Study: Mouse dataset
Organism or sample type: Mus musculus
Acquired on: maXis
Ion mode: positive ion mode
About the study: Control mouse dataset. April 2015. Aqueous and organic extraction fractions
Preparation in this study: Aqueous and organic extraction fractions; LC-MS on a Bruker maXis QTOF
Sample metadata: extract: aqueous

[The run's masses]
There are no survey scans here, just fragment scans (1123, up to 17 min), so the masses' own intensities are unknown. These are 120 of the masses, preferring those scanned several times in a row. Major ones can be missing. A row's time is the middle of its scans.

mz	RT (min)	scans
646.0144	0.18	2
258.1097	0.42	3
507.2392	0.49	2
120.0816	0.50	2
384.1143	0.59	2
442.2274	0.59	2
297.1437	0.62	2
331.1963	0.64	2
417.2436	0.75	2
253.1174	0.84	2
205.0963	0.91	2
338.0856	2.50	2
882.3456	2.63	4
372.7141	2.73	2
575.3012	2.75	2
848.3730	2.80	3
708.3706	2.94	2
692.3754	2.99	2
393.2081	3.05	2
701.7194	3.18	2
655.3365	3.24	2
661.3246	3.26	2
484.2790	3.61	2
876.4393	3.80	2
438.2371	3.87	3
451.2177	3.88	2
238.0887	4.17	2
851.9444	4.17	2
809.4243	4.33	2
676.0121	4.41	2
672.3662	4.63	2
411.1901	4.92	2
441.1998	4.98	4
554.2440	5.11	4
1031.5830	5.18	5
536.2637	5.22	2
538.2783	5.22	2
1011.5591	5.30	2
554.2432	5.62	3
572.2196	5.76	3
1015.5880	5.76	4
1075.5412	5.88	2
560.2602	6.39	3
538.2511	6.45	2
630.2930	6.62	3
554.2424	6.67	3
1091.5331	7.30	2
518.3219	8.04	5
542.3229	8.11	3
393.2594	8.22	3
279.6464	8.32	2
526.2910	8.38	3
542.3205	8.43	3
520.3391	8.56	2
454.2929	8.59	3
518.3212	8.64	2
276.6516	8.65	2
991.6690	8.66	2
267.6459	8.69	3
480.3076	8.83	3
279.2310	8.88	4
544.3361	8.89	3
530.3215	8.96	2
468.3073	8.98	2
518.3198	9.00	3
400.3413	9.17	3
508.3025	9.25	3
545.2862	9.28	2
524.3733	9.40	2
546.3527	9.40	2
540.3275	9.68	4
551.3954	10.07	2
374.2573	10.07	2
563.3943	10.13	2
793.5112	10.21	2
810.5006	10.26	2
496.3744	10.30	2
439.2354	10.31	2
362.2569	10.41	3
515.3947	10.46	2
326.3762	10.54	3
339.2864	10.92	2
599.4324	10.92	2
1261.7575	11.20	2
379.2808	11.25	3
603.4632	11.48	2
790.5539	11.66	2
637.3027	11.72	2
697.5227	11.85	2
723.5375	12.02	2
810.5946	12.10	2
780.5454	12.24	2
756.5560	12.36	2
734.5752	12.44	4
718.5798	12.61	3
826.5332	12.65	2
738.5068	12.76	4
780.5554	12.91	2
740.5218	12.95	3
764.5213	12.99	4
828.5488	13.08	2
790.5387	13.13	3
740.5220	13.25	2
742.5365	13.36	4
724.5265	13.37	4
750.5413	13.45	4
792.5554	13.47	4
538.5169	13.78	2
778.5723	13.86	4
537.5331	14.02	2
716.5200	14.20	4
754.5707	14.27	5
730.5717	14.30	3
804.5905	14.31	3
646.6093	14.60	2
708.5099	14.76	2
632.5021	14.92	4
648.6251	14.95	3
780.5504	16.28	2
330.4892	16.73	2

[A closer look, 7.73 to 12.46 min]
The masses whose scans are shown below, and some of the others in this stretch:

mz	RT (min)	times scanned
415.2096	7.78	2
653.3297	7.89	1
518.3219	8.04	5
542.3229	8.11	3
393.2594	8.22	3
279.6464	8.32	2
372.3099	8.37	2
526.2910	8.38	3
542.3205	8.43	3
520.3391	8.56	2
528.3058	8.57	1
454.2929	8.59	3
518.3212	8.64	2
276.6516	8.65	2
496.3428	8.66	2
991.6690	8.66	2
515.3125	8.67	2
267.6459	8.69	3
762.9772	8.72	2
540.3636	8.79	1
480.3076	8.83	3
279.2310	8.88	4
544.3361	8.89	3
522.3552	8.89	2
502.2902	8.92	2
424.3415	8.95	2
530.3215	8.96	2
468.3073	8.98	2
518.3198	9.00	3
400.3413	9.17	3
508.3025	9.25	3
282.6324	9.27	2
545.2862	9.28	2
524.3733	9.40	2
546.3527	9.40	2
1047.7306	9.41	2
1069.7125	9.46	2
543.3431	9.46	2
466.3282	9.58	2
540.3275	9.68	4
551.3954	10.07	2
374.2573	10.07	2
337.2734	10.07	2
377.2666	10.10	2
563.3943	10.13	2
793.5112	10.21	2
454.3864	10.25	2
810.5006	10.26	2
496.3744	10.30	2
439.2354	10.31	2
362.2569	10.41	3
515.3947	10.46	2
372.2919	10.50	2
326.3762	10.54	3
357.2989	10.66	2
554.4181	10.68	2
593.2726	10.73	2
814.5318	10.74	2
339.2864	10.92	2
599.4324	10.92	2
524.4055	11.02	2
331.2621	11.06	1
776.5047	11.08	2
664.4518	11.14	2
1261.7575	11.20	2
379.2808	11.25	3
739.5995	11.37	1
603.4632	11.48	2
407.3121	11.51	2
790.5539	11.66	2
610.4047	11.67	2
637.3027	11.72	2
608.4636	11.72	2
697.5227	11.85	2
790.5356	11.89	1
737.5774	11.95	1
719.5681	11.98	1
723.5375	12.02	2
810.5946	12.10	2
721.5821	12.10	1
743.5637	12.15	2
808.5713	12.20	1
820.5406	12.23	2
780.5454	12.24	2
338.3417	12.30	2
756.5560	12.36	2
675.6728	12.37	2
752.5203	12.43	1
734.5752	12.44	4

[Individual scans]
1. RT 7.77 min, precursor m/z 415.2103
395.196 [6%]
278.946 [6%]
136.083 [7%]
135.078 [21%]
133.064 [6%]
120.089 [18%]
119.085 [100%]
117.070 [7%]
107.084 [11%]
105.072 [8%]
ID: C24H31O6+; most likely C24H30O6 as [M+H]+. No structure assigned.
Fragment ions: 133.064 C9H9O+; 119.085 C9H11+; 117.070 C9H9+; 107.084 C8H11+

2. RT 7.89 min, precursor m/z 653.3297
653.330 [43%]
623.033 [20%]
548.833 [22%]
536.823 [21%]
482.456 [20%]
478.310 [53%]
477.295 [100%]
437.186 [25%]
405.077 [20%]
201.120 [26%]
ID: Neutral losses: C6H8O6 to 477.295. No formula scored well. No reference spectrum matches.

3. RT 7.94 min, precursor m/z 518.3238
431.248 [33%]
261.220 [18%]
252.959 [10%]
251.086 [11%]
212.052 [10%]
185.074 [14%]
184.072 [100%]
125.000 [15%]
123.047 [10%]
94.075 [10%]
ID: A weak lead: LPC 18:3, C26H48NO7P, [M+H]+. A better scan would help confirm this.
Fragment ions: 261.220 C18H29O+; 125.000 C2H6O4P+

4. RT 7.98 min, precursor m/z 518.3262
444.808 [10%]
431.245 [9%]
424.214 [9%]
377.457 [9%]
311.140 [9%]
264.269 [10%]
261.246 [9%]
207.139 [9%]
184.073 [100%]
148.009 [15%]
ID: A weak lead: LPC 18:3, C26H48NO7P, [M+H]+. A better scan would help confirm this.
Fragment ions: 264.269 C18H34N+

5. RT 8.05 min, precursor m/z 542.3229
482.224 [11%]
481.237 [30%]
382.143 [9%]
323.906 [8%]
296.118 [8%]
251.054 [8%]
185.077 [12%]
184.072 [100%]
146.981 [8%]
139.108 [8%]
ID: A weak lead: LPC 20:5, C28H48NO7P, [M+H]+.

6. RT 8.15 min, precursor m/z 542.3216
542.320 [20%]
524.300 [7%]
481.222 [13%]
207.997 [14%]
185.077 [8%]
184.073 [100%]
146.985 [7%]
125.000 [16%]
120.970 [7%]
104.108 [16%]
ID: A weak lead: LPC 20:5, C28H48NO7P, [M+H]+.
Fragment ions: 542.320 C28H49NO7P+ (precursor); 125.000 C2H6O4P+; 104.108 C5H14NO+

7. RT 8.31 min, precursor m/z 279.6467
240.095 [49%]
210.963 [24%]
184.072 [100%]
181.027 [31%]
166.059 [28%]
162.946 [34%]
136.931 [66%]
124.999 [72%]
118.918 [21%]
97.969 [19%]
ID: No formula scored well. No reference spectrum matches.

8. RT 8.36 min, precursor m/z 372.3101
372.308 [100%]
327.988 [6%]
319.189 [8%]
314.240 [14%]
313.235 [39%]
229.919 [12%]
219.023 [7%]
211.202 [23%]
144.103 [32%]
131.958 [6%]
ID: The ion is C21H42NO4+.

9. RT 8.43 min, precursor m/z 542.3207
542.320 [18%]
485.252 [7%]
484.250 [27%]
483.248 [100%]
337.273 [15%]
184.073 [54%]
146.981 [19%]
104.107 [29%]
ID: C26H50NNaO7P+; most likely C26H50NO7P as [M+Na]+. No structure assigned.
Fragment ions: 542.320 C26H50NNaO7P+ (precursor); 483.248 C23H41NaO7P+; 146.981 C2H5NaO4P+; 104.107 C5H14NO+

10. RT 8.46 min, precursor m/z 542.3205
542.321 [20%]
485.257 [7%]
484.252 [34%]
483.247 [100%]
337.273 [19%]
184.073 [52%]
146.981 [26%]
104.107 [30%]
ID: C26H50NNaO7P+; most likely C26H50NO7P as [M+Na]+. No structure assigned.
Fragment ions: 542.321 C26H50NNaO7P+ (precursor); 483.247 C23H41NaO7P+; 146.981 C2H5NaO4P+; 104.107 C5H14NO+

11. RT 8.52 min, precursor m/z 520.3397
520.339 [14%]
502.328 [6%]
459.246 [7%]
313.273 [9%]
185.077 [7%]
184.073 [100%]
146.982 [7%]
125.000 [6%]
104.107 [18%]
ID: A weak lead: LPC 18:2, C26H50NO7P, [M+H]+.
Fragment ions: 520.339 C26H51NO7P+ (precursor); 502.328 C26H49NO6P+; 313.273 C19H37O3+; 125.000 C2H6O4P+; 104.107 C5H14NO+

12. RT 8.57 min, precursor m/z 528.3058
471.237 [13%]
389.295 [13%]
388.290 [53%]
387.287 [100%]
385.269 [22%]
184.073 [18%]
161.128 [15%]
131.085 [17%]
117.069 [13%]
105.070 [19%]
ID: The ion is C27H47NO7P+. Class: Glycerophospholipids.
Fragment ions: 387.287 C25H39O3+; 385.269 C18H42O6P+; 131.085 C10H11+; 117.069 C9H9+; 105.070 C8H9+

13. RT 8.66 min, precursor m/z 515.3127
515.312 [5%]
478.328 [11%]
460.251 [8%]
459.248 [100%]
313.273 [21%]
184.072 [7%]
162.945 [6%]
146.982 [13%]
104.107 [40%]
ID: Neutral losses: C4H8 to 459.248. Small ions: 104.107 C5H14NO+. No formula scored well. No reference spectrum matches.

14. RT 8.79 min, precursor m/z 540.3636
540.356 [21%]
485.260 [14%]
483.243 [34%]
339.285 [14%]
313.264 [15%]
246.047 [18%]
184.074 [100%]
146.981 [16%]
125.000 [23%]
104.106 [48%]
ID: Tentative composition C26H55NO8P+.
Fragment ions: 125.000 C2H6O4P+; 104.106 C5H14NO+

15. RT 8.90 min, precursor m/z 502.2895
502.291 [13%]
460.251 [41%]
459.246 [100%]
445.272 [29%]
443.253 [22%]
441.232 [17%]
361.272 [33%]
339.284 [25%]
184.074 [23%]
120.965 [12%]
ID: The ion is C23H46NNaO7P+.
Fragment ions: 502.291 C23H46NNaO7P+ (precursor); 459.246 C21H41NaO7P+; 445.272 C23H42O6P+; 441.232 C21H39NaO6P+; 361.272 C21H38NaO3+; 339.284 C19H40NaO3+

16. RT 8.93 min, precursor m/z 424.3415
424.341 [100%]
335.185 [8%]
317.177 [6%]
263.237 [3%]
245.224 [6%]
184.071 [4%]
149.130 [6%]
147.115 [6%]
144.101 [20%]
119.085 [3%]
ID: The ion is C25H46NO4+.
Fragment ions: 424.341 C25H46NO4+ (precursor); 263.237 C18H31O+; 245.224 C18H29+; 147.115 C11H15+; 144.101 C7H14NO2+; 119.085 C9H11+

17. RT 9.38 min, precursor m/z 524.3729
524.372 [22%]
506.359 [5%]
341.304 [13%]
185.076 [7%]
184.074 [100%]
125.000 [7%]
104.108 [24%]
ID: C26H54NO7P, seen as [M+H]+: LPC 18:0. Branching and the place of the chain on the backbone are not determined.
Fragment ions: 524.372 C26H55NO7P+ (precursor); 506.359 C26H53NO6P+; 341.304 C21H41O3+; 125.000 C2H6O4P+; 104.108 C5H14NO+

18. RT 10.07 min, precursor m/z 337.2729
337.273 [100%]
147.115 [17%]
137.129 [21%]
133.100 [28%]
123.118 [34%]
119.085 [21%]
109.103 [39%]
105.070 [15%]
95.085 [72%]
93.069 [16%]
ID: The ion is C21H37O3+.
Candidates for C21H36O3 [M+H]+, with the chance of each: 0.07 Pregnanetriol, CC(O)C1(O)CCC2C3CCC4CC(O)CCC4(C)C3CCC21C; 0.93 none of these
Fragment ions: 337.273 C21H37O3+ (precursor); 147.115 C11H15+; 133.100 C10H13+; 119.085 C9H11+; 105.070 C8H9+; 95.085 C7H11+; 93.069 C7H9+

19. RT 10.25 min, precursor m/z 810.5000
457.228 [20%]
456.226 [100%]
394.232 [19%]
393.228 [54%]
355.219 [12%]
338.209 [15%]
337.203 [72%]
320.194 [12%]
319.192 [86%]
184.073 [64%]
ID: Precursor ion composition C47H73NO8P+; no structure assigned.
Fragment ions: 456.226 C26H35NO4P+

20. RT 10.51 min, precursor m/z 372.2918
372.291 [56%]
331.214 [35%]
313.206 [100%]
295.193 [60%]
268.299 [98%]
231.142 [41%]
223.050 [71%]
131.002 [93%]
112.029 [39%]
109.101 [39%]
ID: Tentative composition C21H42NO2S+. A better scan would help confirm this. Much of the strong signal is not assigned to this ion.

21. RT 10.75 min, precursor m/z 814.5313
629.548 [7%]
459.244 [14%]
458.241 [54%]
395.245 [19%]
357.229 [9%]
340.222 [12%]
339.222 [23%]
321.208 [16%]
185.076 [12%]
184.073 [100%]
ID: Level 4: C47H77NO8P+.
Fragment ions: 629.548 C41H73O4+; 458.241 C26H37NO4P+; 340.222 C15H35NO5P+

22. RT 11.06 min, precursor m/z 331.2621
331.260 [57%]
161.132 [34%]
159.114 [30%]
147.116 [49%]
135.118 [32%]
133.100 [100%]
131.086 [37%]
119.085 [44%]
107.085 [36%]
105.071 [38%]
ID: The ion is C22H35O2+.
Fragment ions: 331.260 C22H35O2+ (precursor); 161.132 C12H17+; 147.116 C11H15+; 135.118 C10H15+; 133.100 C10H13+; 131.086 C10H11+; 119.085 C9H11+; 107.085 C8H11+

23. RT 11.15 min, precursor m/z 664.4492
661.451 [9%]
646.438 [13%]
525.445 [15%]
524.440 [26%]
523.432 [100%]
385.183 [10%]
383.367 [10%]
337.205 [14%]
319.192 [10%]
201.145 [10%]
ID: Formula C38H55F2N7O ([M+H]+), rings plus double bonds: 14. No structure assigned.
Fragment ions: 646.438 C38H54F2N7+; 385.183 C21H23F2N4O+

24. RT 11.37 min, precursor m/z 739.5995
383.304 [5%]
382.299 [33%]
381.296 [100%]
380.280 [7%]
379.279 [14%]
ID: The ion is C42H84NaO8+. Class: Glycerolipids.
Fragment ions: 379.279 C21H40NaO4+

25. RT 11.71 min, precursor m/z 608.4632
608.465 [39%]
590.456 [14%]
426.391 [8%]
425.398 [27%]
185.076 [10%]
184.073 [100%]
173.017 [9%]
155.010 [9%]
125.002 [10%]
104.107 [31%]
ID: LPC 24:0, C32H66NO7P, [M+H]+; lysophosphatidylcholine by its class-specific fragments. The spectrum gives chain length, not branching or attachment site.
Fragment ions: 608.465 C32H67NO7P+ (precursor); 590.456 C32H65NO6P+; 426.391 C26H52NO3+; 425.398 C27H53O3+; 155.010 C3H8O5P+; 104.107 C5H14NO+

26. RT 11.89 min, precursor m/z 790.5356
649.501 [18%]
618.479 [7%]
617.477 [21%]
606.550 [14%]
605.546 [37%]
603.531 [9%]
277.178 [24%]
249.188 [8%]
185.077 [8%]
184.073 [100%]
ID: Tentative composition C45H77NO8P+.
Fragment ions: 605.546 C39H73O4+; 603.531 C39H71O4+; 277.178 C17H25O3+

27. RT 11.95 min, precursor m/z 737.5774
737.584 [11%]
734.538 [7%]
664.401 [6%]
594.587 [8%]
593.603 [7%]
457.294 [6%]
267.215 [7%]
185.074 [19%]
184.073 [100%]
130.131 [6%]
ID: C39H82N2O8P+; most likely C39H78NO8P as [M+NH4]+. No structure assigned.
Fragment ions: 737.584 C39H82N2O8P+ (precursor); 457.294 C21H46O8P+

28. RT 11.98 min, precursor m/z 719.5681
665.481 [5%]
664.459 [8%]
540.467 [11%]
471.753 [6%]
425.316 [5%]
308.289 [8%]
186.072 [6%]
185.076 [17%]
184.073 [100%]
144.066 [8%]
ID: A weak lead: SM 34:1;O3, C39H79N2O7P, [M+H]+.
Fragment ions: 425.316 C20H46N2O5P+

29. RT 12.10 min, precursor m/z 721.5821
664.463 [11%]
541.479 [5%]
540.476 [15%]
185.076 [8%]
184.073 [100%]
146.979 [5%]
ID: C39H82N2O7P+; most likely C39H81N2O7P as [M+H]+. No structure assigned.
Fragment ions: 540.476 C36H62NO2+

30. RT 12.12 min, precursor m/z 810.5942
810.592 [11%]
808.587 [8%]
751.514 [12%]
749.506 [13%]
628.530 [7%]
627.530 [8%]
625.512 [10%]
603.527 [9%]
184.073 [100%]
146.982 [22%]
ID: The ion is C44H86NNaO8P+.
Fragment ions: 146.982 C2H5NaO4P+

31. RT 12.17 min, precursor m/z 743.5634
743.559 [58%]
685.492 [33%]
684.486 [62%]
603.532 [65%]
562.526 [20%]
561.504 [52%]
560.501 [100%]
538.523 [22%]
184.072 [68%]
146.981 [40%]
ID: Comes out with scan 29, and the two masses fit one molecule, C39H81N2O7P, as [M+H]+ there and [M+Na]+ here. Probably SM 34:0;O3, C39H81N2O7P, as [M+Na]+. A better scan would help confirm this.
Fragment ions: 743.559 C39H81N2NaO7P+ (precursor); 685.492 C35H71N2NaO7P+; 684.486 C36H72NNaO7P+; 146.981 C2H5NaO4P+

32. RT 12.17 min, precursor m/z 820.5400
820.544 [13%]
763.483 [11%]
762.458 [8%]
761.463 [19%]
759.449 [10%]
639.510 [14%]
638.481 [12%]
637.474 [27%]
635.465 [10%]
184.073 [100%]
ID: Tentative composition C44H80NNaO9P+. A better scan would help confirm this.
Fragment ions: 820.544 C44H80NNaO9P+ (precursor); 763.483 C41H73NaO9P+

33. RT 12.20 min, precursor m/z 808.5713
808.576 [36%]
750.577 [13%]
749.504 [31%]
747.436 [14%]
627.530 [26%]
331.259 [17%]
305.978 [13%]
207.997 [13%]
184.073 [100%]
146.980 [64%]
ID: Tentative composition C42H83NO11P+. The call may need more than this one scan.
Candidates for C42H82NO11P [M+H]+, with the chance of each: 0.18 CCCCCCCCCCCCCCCC(=O)OCC(COP(=O)([O-])OCC[N+](C)(C)C)OC(=O)CCCCCCCC1OOC(CCCCCCCC)O1; 0.82 none of these
Fragment ions: 808.576 C42H83NO11P+ (precursor); 627.530 C41H71O4+; 331.259 C22H35O2+

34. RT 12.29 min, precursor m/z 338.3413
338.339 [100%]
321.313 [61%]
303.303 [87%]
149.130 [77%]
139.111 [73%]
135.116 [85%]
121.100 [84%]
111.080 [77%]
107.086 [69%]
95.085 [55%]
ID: Tentative: FA 22:1 amide (C22H43NO, [M+H]+).
Fragment ions: 338.339 C22H44NO+ (precursor); 321.313 C22H41O+; 303.303 C22H39+; 139.111 C9H15O+; 135.116 C10H15+; 121.100 C9H13+; 107.086 C8H11+; 95.085 C7H11+

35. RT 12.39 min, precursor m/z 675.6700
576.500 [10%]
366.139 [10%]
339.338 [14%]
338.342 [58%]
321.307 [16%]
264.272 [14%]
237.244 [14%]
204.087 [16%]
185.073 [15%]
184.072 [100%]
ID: Appears at about the same time as scan 34, and the two masses fit one molecule, C22H43NO, as [M+H]+ there and [2M+H]+ here. Going by this scan only: No formula scored well. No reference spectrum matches.

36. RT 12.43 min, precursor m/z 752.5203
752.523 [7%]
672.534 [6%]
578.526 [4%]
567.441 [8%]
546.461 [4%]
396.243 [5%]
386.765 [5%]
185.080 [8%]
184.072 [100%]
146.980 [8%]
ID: C42H75NO8P+; most likely C42H74NO8P as [M+H]+. No structure assigned.
Fragment ions: 752.523 C42H75NO8P+ (precursor); 546.461 C31H65NO4P+; 185.080 C9H13O4+

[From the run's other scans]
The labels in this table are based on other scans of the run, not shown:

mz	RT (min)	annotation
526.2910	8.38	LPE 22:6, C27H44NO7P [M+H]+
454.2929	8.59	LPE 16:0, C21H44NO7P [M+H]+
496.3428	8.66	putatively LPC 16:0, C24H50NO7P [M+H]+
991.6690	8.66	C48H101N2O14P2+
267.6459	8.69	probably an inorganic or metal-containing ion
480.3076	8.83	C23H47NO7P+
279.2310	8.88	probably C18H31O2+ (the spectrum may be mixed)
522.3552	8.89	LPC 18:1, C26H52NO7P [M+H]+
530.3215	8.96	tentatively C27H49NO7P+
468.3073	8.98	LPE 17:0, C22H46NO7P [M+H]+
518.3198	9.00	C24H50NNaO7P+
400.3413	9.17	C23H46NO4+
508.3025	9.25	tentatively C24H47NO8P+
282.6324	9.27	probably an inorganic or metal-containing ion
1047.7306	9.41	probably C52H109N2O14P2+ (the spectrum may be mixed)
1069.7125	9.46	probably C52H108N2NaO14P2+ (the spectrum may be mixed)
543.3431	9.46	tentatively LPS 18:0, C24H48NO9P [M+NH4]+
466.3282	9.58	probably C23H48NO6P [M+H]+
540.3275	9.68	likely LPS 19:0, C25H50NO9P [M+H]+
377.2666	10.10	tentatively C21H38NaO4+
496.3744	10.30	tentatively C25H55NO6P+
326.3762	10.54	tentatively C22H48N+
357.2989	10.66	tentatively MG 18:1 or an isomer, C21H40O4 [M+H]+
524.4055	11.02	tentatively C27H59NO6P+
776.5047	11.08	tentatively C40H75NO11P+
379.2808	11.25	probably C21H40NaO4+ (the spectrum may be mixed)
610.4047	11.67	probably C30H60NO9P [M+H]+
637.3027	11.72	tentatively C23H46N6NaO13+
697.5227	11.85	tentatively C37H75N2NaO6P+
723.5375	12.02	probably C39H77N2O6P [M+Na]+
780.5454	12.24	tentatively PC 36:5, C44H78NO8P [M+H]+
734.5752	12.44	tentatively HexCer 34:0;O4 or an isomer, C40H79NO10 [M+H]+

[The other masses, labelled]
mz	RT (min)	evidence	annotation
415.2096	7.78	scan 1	probably C24H30O6 [M+H]+
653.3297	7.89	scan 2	unknown
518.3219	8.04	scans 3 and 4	tentatively LPC 18:3, C26H48NO7P [M+H]+
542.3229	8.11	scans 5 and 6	tentatively LPC 20:5, C28H48NO7P [M+H]+
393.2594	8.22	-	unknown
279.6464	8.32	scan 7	unknown
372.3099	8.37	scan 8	probably C21H42NO4+
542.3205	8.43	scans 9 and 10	probably C26H50NO7P [M+Na]+
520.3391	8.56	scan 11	tentatively LPC 18:2, C26H50NO7P [M+H]+
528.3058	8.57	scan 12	C27H47NO7P+
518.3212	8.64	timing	probably [M+Na]+ of the molecule that gives 496.3428 (putatively LPC 16:0)
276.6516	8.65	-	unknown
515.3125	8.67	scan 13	unknown
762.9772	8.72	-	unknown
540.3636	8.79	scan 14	tentatively C26H55NO8P+
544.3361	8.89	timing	probably [M+Na]+ of the molecule that gives 522.3552 (LPC 18:1)
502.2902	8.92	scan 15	C23H46NNaO7P+
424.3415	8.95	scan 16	C25H46NO4+
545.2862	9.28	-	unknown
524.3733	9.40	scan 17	putatively LPC 18:0, C26H54NO7P [M+H]+
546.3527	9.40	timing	probably [M+Na]+ of the molecule that gives 524.3733 (putatively LPC 18:0)
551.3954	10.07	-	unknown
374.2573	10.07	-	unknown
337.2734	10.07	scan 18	C21H37O3+
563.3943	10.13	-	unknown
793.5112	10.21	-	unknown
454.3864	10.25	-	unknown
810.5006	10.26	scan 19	C47H73NO8P+
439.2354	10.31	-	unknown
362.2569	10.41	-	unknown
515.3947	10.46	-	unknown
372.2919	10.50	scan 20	tentatively C21H42NO2S+ (the spectrum may be mixed)
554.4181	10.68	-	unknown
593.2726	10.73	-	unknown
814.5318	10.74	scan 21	C47H77NO8P+
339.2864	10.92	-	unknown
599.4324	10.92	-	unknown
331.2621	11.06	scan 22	C22H35O2+
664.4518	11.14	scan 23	probably C38H55F2N7O [M+H]+
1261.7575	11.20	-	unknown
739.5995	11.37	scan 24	C42H84NaO8+
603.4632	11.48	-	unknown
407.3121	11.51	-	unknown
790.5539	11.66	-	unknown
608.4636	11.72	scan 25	LPC 24:0, C32H66NO7P [M+H]+
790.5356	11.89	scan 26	tentatively C45H77NO8P+
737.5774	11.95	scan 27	probably C39H78NO8P [M+NH4]+
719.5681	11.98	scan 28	tentatively SM 34:1;O3, C39H79N2O7P [M+H]+
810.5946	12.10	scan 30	C44H86NNaO8P+
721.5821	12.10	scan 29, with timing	probably [M+H]+ of the molecule that gives 743.5637 (likely SM 34:0;O3)
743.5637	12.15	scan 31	likely SM 34:0;O3, C39H81N2O7P [M+Na]+
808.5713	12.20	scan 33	tentatively C42H83NO11P+
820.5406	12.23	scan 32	tentatively C44H80NNaO9P+
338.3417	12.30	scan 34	tentatively FA 22:1 amide or an isomer, C22H43NO [M+H]+, usually a lab contaminant
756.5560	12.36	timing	probably [M+Na]+ of the molecule that gives 734.5752 (tentatively HexCer 34:0;O4 or an isomer)
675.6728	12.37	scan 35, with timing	probably [2M+H]+ of the molecule that gives 338.3417 (tentatively FA 22:1 amide or an isomer), usually a lab contaminant
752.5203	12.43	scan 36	probably C42H74NO8P [M+H]+

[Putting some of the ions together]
- At 8.66 min, 2 masses probably come from one molecule, putatively LPC 16:0 (C24H50NO7P): 496.3428 [M+H]+ and 518.3212 [M+Na]+.
- At 8.89 min, 2 masses probably come from one molecule, LPC 18:1 (C26H52NO7P): 522.3552 [M+H]+ and 544.3361 [M+Na]+.
- At 9.40 min, 2 masses probably come from one molecule, putatively LPC 18:0 (C26H54NO7P): 524.3733 [M+H]+ and 546.3527 [M+Na]+.
- At 12.15 min, 2 masses probably come from one molecule, likely SM 34:0;O3 (C39H81N2O7P): 743.5637 [M+Na]+ and 721.5821 [M+H]+.
- At 12.30 min, 2 masses probably come from one molecule, tentatively FA 22:1 amide or an isomer (C22H43NO), usually a lab contaminant: 338.3417 [M+H]+ and 675.6728 [2M+H]+.
- At 12.44 min, 2 masses probably come from one molecule, tentatively HexCer 34:0;O4 or an isomer (C40H79NO10): 734.5752 [M+H]+ and 756.5560 [M+Na]+.